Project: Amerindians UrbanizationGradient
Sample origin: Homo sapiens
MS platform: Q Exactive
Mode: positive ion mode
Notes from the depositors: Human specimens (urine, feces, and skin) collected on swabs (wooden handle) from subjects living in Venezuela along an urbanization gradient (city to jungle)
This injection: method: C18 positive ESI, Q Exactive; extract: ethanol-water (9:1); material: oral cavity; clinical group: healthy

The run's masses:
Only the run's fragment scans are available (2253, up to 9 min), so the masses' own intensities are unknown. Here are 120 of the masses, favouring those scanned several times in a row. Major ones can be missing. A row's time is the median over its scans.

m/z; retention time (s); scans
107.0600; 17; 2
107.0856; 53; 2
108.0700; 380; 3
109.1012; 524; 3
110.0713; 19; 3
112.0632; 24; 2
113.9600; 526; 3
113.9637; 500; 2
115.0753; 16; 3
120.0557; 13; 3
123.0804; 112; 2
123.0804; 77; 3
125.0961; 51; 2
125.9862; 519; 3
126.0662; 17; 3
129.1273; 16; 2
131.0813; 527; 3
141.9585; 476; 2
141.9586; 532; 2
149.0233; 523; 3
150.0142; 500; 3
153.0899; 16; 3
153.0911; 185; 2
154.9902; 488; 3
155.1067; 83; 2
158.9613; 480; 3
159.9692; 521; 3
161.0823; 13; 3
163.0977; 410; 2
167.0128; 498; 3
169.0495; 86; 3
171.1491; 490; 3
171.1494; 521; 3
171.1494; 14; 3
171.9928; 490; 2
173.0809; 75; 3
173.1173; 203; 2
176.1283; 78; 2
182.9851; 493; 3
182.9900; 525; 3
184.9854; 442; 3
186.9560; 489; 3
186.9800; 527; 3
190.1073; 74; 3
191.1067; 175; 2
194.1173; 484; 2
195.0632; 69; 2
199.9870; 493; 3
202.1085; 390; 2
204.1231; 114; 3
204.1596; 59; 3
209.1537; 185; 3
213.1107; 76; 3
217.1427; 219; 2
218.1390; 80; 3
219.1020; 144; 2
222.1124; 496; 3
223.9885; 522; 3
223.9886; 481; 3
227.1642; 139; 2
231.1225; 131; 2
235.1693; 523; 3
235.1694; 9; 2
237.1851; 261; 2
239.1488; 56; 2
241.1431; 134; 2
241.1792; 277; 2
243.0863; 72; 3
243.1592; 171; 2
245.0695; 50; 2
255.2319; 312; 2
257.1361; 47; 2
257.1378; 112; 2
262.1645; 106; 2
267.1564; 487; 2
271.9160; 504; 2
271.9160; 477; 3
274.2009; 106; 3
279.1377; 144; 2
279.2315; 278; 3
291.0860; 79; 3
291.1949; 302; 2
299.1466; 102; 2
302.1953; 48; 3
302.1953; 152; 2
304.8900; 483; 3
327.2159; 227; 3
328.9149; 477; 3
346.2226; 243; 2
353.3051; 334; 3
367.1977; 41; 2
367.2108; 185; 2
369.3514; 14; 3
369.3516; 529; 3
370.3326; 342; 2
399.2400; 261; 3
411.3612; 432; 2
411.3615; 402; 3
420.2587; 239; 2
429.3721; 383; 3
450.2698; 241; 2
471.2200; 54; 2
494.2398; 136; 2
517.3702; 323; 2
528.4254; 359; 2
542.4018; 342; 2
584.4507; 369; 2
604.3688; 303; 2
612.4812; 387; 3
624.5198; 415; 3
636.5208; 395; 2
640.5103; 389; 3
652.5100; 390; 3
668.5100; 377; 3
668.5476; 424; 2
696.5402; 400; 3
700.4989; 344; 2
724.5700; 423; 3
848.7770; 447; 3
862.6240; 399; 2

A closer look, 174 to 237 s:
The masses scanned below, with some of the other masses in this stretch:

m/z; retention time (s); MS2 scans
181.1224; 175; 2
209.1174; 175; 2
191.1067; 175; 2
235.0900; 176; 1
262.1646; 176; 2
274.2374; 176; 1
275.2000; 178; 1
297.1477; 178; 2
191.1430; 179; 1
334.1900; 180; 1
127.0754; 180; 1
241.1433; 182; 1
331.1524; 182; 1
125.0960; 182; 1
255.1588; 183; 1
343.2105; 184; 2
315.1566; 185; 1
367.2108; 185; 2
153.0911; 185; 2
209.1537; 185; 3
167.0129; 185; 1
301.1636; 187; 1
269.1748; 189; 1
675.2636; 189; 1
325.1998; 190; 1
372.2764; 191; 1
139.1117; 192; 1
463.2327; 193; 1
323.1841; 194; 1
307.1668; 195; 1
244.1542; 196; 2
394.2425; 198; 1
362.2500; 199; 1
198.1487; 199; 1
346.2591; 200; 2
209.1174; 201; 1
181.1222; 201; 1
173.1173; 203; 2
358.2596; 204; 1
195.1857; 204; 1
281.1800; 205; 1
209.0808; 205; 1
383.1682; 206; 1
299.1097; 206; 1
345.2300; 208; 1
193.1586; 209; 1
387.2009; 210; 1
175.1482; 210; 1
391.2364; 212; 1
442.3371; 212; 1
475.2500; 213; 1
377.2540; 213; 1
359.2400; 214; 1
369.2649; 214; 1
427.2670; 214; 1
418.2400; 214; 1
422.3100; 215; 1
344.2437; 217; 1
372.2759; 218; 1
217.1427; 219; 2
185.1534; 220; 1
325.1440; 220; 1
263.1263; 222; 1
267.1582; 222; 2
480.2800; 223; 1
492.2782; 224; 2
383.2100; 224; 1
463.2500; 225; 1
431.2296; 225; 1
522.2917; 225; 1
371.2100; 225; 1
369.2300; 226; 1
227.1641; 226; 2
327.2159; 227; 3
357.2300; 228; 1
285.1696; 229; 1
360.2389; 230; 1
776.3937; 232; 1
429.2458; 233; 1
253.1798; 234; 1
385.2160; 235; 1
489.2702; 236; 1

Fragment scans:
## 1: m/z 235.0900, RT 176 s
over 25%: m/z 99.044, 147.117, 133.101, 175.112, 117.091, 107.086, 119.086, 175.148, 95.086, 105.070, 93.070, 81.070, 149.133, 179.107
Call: Low-mass fragments fit 147.117 C11H15+, 119.086 C9H11+, 107.086 C8H11+, 105.070 C8H9+, 95.086 C7H11+, 93.070 C7H9+, 81.070 C6H9+.

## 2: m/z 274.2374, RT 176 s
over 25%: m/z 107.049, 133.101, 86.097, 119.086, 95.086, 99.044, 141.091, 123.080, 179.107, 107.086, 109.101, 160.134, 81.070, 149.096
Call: Ion formula probably C15H32NO3+. This ion alone may not settle the call. Confidence 0.82.
Fragment ions:
81.070 C6H9+
86.097 C5H12N+ loss of C10H20O3
95.086 C7H11+
99.044 C5H7O2+
107.049 C7H7O+
107.086 C8H11+
109.101 C8H13+
119.086 C9H11+
141.091 C8H13O2+
149.096 C10H13O+
160.134 C8H18NO2+ loss of C7H14O

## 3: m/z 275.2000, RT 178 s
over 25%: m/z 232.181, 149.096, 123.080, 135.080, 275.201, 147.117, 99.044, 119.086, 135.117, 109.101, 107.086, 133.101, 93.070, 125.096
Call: The ion is C18H27O2+. Confidence 1.00.
Fragment ions:
93.070 C7H9+ loss of C11H18O2
99.044 C5H7O2+ loss of C13H20
107.086 C8H11+ loss of C10H16O2
109.101 C8H13+ loss of C10H14O2
119.086 C9H11+ loss of C9H16O2
135.080 C9H11O+ loss of C9H16O
135.117 C10H15+ loss of C8H12O2
147.117 C11H15+ loss of C7H12O2
149.096 C10H13O+ loss of C8H14O
275.201 precursor

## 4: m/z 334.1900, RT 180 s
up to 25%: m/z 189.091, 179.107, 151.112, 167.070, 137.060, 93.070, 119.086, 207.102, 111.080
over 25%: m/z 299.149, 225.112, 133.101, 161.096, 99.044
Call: Low-mass fragments fit 151.112 C10H15O+, 119.086 C9H11+, 99.044 C5H7O2+, 93.070 C7H9+.

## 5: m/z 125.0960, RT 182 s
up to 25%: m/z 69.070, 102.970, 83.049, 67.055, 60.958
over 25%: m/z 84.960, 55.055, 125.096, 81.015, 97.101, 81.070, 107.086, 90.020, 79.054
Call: The ion is C8H13O+. Confidence 1.00.
Fragment ions:
55.055 C4H7+ loss of C4H6O
67.055 C5H7+ loss of C3H6O
69.070 C5H9+ loss of C3H4O
79.054 C6H7+ loss of C2H6O
81.070 C6H9+ loss of C2H4O
83.049 C5H7O+ loss of C3H6
97.101 C7H13+ loss of CO
107.086 C8H11+ loss of H2O

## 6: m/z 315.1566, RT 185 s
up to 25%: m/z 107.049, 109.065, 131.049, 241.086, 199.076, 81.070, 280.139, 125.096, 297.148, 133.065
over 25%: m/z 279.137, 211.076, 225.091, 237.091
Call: The ion is C17H24NaO4+. This ion alone may not settle the call.

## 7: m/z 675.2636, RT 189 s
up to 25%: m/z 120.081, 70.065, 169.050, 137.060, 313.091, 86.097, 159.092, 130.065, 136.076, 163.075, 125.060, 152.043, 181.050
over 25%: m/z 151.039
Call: Low-mass fragments fit 159.092 C10H11N2+, 130.065 C9H8N+, 120.081 C8H10N+, 86.097 C5H12N+, 70.065 C4H8N+.

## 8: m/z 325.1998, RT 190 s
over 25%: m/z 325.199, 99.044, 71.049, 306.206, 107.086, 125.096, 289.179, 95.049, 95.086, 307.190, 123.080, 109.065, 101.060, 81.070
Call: Mass differences fit H2O to 307.190, 2 H2O to 289.179. Low-mass fragments fit 109.065 C7H9O+, 107.086 C8H11+, 101.060 C5H9O2+, 99.044 C5H7O2+, 95.086 C7H11+, 95.049 C6H7O+, 81.070 C6H9+, 71.049 C4H7O+.

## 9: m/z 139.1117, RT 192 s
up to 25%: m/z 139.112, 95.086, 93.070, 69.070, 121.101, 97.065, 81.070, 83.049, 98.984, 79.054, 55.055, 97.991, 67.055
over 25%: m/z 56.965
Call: The ion is C9H15O+. Possibly formed in the source. Some main peaks are unassigned, so the spectrum may be mixed.

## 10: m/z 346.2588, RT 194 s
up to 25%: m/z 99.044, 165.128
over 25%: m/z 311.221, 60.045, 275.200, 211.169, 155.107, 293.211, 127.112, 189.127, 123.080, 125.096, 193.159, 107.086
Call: Ion formula probably C18H36NO5+. Confidence 0.56.
Fragment ions:
99.044 C5H7O2+
107.086 C8H11+
127.112 C8H15O+
155.107 C9H15O2+ loss of C9H21NO3
165.128 C11H17O+
189.127 C13H17O+
211.169 C13H23O2+ loss of C5H13NO3
275.200 C18H27O2+
293.211 C18H29O3+ loss of 2 H2O + NH3
311.221 C18H31O4+ loss of H2O + NH3

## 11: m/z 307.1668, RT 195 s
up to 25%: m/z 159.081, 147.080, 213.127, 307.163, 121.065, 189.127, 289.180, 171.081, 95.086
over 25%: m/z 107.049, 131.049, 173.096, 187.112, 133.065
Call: Tentative formulas, best first: C14H28O5P+ 0.13. Low-mass fragments fit 121.065 C8H9O+, 107.049 C7H7O+.

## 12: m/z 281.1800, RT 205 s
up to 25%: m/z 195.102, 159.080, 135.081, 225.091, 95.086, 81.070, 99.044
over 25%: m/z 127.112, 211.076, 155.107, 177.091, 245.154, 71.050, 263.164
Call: Low-mass fragments fit 95.086 C7H11+, 81.070 C6H9+, 71.050 C4H7O+.

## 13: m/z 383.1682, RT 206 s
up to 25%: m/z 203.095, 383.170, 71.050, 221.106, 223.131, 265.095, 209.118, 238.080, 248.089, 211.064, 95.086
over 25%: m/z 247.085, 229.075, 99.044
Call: Low-mass fragments fit 99.044 C5H7O2+, 71.050 C4H7O+.

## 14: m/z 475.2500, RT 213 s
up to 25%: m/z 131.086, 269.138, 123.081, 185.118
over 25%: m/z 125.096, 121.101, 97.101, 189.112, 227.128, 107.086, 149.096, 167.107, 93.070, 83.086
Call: Tentative formulas, best first: C30H35O5+ 0.10. Low-mass fragments fit 149.096 C10H13O+, 131.086 C10H11+, 107.086 C8H11+, 97.101 C7H13+, 93.070 C7H9+, 83.086 C6H11+.

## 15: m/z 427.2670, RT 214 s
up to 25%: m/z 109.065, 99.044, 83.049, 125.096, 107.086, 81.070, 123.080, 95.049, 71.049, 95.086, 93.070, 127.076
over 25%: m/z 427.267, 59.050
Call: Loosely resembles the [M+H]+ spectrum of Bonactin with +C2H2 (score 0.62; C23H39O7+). Tentative formulas, best first: C23H39O7+ 0.30. Low-mass fragments fit 127.076 C7H11O2+, 109.065 C7H9O+, 107.086 C8H11+, 99.044 C5H7O2+, 95.086 C7H11+, 95.049 C6H7O+, 93.070 C7H9+, 83.049 C5H7O+, 81.070 C6H9+, 71.049 C4H7O+, 59.050 C3H7O+.

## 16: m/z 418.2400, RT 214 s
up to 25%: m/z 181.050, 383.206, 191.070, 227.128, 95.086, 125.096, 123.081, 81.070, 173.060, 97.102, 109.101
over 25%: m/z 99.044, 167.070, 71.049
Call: Low-mass fragments fit 109.101 C8H13+, 99.044 C5H7O2+, 97.102 C7H13+, 95.086 C7H11+, 81.070 C6H9+, 71.049 C4H7O+.

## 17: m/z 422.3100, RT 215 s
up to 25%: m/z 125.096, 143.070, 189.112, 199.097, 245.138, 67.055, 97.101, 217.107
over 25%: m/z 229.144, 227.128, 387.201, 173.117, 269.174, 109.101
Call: Tentatively the lipid MG 18:1;O3 (C21H40O7, [M+NH4]+). Confidence 0.52.
Fragment ions:
67.055 C5H7+
97.101 C7H13+
109.101 C8H13+
143.070 C7H11O3+
173.117 C9H17O3+
189.112 C9H17O4+
199.097 C10H15O4+
217.107 C10H17O5+
227.128 C12H19O4+
229.144 C12H21O4+

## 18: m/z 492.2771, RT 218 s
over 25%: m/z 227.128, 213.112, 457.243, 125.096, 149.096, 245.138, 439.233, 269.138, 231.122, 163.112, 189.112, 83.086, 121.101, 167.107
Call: Ion formula probably C23H42NO10+.
Fragment ions:
83.086 C6H11+
149.096 C10H13O+
163.112 C11H15O+
167.107 C10H15O2+
189.112 C9H17O4+
213.112 C11H17O4+
227.128 C12H19O4+
231.122 C11H19O5+
245.138 C12H21O5+
269.138 C14H21O5+
439.233 C23H35O8+ loss of 2 H2O + NH3
457.243 C23H37O9+ loss of H2O + NH3

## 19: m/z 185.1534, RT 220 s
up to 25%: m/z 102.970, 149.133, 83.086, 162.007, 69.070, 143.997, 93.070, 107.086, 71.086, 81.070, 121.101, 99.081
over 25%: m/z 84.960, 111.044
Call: Likely formula C11H20O2 ([M+H]+, ion C11H21O2+). Some main peaks are unassigned, so the spectrum may be mixed.

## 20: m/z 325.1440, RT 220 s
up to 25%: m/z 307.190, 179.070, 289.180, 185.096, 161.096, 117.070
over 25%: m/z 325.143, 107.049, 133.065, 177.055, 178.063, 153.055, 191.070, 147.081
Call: The ion is C20H21O4+. This scan alone may not settle the call. Confidence 0.92.
Fragment ions:
107.049 C7H7O+
117.070 C9H9+
133.065 C9H9O+ loss of C11H12O3
147.081 C10H11O+ loss of C10H10O3
153.055 C8H9O3+ loss of C12H12O
161.096 C11H13O+ loss of C9H8O3
177.055 C10H9O3+ loss of C10H12O
178.063 C10H10O3+•
179.070 C10H11O3+ loss of C10H10O
185.096 C13H13O+ loss of C7H8O3
191.070 C11H11O3+ loss of C9H10O
325.143 precursor

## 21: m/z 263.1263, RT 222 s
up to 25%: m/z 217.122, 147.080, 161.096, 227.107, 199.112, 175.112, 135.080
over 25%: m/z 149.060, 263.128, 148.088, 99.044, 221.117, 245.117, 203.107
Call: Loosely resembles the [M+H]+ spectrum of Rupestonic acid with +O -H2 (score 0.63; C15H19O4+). Mass differences fit H2O to 245.117. Low-mass fragments fit 99.044 C5H7O2+.

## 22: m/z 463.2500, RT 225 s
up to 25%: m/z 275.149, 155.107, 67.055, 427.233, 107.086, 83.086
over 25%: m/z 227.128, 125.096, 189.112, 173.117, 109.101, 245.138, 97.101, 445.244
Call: Tentative formulas, best first: C20H40NaO10+ 0.15; C26H39O5S+ 0.10. Low-mass fragments fit 173.117 C9H17O3+, 155.107 C9H15O2+, 109.101 C8H13+, 107.086 C8H11+, 97.101 C7H13+, 83.086 C6H11+, 67.055 C5H7+.

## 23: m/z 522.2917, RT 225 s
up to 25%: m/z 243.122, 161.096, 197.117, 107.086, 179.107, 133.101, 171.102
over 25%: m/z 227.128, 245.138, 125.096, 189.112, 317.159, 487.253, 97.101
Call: Ion formula probably C24H44NO11+.
Fragment ions:
97.101 C7H13+
107.086 C8H11+
161.096 C11H13O+
171.102 C9H15O3+
179.107 C11H15O2+
189.112 C9H17O4+
197.117 C11H17O3+
227.128 C12H19O4+
243.122 C12H19O5+
245.138 C12H21O5+
317.159 C15H25O7+
487.253 C24H39O10+ loss of H2O + NH3

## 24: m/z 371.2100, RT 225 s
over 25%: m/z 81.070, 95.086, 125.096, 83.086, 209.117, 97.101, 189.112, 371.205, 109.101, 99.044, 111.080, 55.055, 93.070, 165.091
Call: Tentative formulas, best first: C16H35O7S+ 0.20. Low-mass fragments fit 111.080 C7H11O+, 109.101 C8H13+, 99.044 C5H7O2+, 97.101 C7H13+, 95.086 C7H11+, 93.070 C7H9+, 83.086 C6H11+, 81.070 C6H9+, 55.055 C4H7+.

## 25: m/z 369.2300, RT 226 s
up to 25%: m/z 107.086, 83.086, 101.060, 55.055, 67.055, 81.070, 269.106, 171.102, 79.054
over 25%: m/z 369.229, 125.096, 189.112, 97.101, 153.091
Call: Low-mass fragments fit 107.086 C8H11+, 101.060 C5H9O2+, 97.101 C7H13+, 83.086 C6H11+, 81.070 C6H9+, 79.054 C6H7+, 67.055 C5H7+, 55.055 C4H7+.

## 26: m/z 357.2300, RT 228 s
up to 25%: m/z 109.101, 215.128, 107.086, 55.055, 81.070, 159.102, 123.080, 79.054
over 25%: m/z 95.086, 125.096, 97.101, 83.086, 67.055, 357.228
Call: Tentative formulas, best first: C18H34N2O3P+ 0.24. Low-mass fragments fit 109.101 C8H13+, 107.086 C8H11+, 97.101 C7H13+, 95.086 C7H11+, 83.086 C6H11+, 81.070 C6H9+, 79.054 C6H7+, 67.055 C5H7+, 55.055 C4H7+.

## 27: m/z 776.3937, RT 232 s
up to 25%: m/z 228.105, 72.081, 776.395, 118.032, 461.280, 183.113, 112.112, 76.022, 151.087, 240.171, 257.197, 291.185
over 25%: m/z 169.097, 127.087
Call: Low-mass fragments fit 169.097 C8H13N2O2+, 151.087 C8H11N2O+, 127.087 C6H11N2O+, 112.112 C7H14N+, 72.081 C4H10N+.

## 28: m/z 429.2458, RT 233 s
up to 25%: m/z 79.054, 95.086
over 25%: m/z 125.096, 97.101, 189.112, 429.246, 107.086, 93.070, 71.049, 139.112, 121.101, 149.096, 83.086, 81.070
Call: Likely formula C22H36O8 ([M+H]+, ion C22H37O8+). Confidence 0.80.
Fragment ions:
71.049 C4H7O+
79.054 C6H7+
81.070 C6H9+
83.086 C6H11+
93.070 C7H9+
95.086 C7H11+
97.101 C7H13+
107.086 C8H11+
139.112 C9H15O+
149.096 C10H13O+
189.112 C9H17O4+
429.246 precursor

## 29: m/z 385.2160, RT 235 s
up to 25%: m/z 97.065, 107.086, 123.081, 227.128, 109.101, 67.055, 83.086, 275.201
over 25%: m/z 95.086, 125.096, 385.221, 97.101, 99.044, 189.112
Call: Tentative formulas, best first: C19H33N2O4S+ 0.34. Low-mass fragments fit 109.101 C8H13+, 107.086 C8H11+, 99.044 C5H7O2+, 97.101 C7H13+, 97.065 C6H9O+, 95.086 C7H11+, 83.086 C6H11+, 67.055 C5H7+.

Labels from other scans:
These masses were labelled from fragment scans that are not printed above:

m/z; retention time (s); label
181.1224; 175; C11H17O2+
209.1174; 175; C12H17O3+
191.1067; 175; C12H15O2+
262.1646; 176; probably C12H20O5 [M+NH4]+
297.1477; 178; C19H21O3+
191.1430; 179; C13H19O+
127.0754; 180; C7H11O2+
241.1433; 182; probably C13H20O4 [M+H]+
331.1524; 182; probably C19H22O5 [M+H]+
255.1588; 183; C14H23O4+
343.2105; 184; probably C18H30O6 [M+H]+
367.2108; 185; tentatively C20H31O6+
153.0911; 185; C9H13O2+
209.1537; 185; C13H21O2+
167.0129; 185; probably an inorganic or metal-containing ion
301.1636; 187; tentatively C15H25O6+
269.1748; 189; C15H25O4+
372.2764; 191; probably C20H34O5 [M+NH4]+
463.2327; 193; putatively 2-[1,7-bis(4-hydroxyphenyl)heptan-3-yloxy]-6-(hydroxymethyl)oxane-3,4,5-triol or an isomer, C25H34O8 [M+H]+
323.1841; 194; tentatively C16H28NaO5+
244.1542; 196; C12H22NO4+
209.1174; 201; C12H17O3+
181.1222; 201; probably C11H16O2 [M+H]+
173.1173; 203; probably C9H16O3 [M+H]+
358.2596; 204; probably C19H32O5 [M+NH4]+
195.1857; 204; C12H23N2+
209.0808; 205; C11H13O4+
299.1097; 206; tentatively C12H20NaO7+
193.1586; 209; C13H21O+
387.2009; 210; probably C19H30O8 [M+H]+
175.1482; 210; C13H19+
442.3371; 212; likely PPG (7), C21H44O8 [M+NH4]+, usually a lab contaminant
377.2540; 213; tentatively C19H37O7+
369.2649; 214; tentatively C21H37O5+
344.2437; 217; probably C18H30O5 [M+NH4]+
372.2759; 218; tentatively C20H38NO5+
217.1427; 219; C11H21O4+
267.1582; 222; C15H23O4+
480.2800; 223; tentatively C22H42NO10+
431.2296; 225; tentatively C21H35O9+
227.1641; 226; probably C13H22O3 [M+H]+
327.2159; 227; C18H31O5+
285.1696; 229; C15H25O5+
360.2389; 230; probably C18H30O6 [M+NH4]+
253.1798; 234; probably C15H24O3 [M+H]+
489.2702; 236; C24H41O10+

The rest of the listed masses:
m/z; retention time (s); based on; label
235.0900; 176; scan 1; unknown
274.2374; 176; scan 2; tentatively C15H32NO3+
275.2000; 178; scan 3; C18H27O2+
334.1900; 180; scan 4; unknown
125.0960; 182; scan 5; C8H13O+
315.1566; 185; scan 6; probably C17H24NaO4+
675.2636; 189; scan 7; unknown
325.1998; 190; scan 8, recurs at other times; unknown (perhaps background, or a peak's tail)
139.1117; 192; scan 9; probably C9H15O+ (the spectrum may be mixed)
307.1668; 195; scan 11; unknown
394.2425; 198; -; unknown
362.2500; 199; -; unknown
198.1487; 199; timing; probably [M+NH4]+ of the molecule that gives 181.1222 (C11H16O2)
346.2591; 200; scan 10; tentatively C18H36NO5+
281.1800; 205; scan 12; unknown
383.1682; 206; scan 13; unknown
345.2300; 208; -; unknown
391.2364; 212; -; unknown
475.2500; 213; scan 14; unknown
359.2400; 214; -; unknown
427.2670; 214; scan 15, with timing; probably [M+Na]+ of the molecule that gives 422.3100 (tentatively MG 18:1;O3)
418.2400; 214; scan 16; unknown
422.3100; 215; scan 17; tentatively MG 18:1;O3, C21H40O7 [M+NH4]+
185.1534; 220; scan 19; probably C11H20O2 [M+H]+ (the spectrum may be mixed)
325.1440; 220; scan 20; probably C20H21O4+
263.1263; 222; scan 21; unknown
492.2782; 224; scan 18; tentatively C23H42NO10+
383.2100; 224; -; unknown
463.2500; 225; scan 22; unknown
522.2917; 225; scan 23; tentatively C24H44NO11+
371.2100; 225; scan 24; unknown
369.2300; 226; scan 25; unknown
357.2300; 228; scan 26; unknown
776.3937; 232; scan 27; unknown
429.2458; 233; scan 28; probably C22H36O8 [M+H]+
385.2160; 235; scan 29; unknown

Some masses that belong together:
- At 201 s, 2 masses probably come from one molecule, C11H16O2: 181.1222 [M+H]+ and 198.1487 [M+NH4]+.
- At 215 s, 2 masses probably come from one molecule, tentatively MG 18:1;O3 (C21H40O7): 422.3100 [M+NH4]+ and 427.2670 [M+Na]+.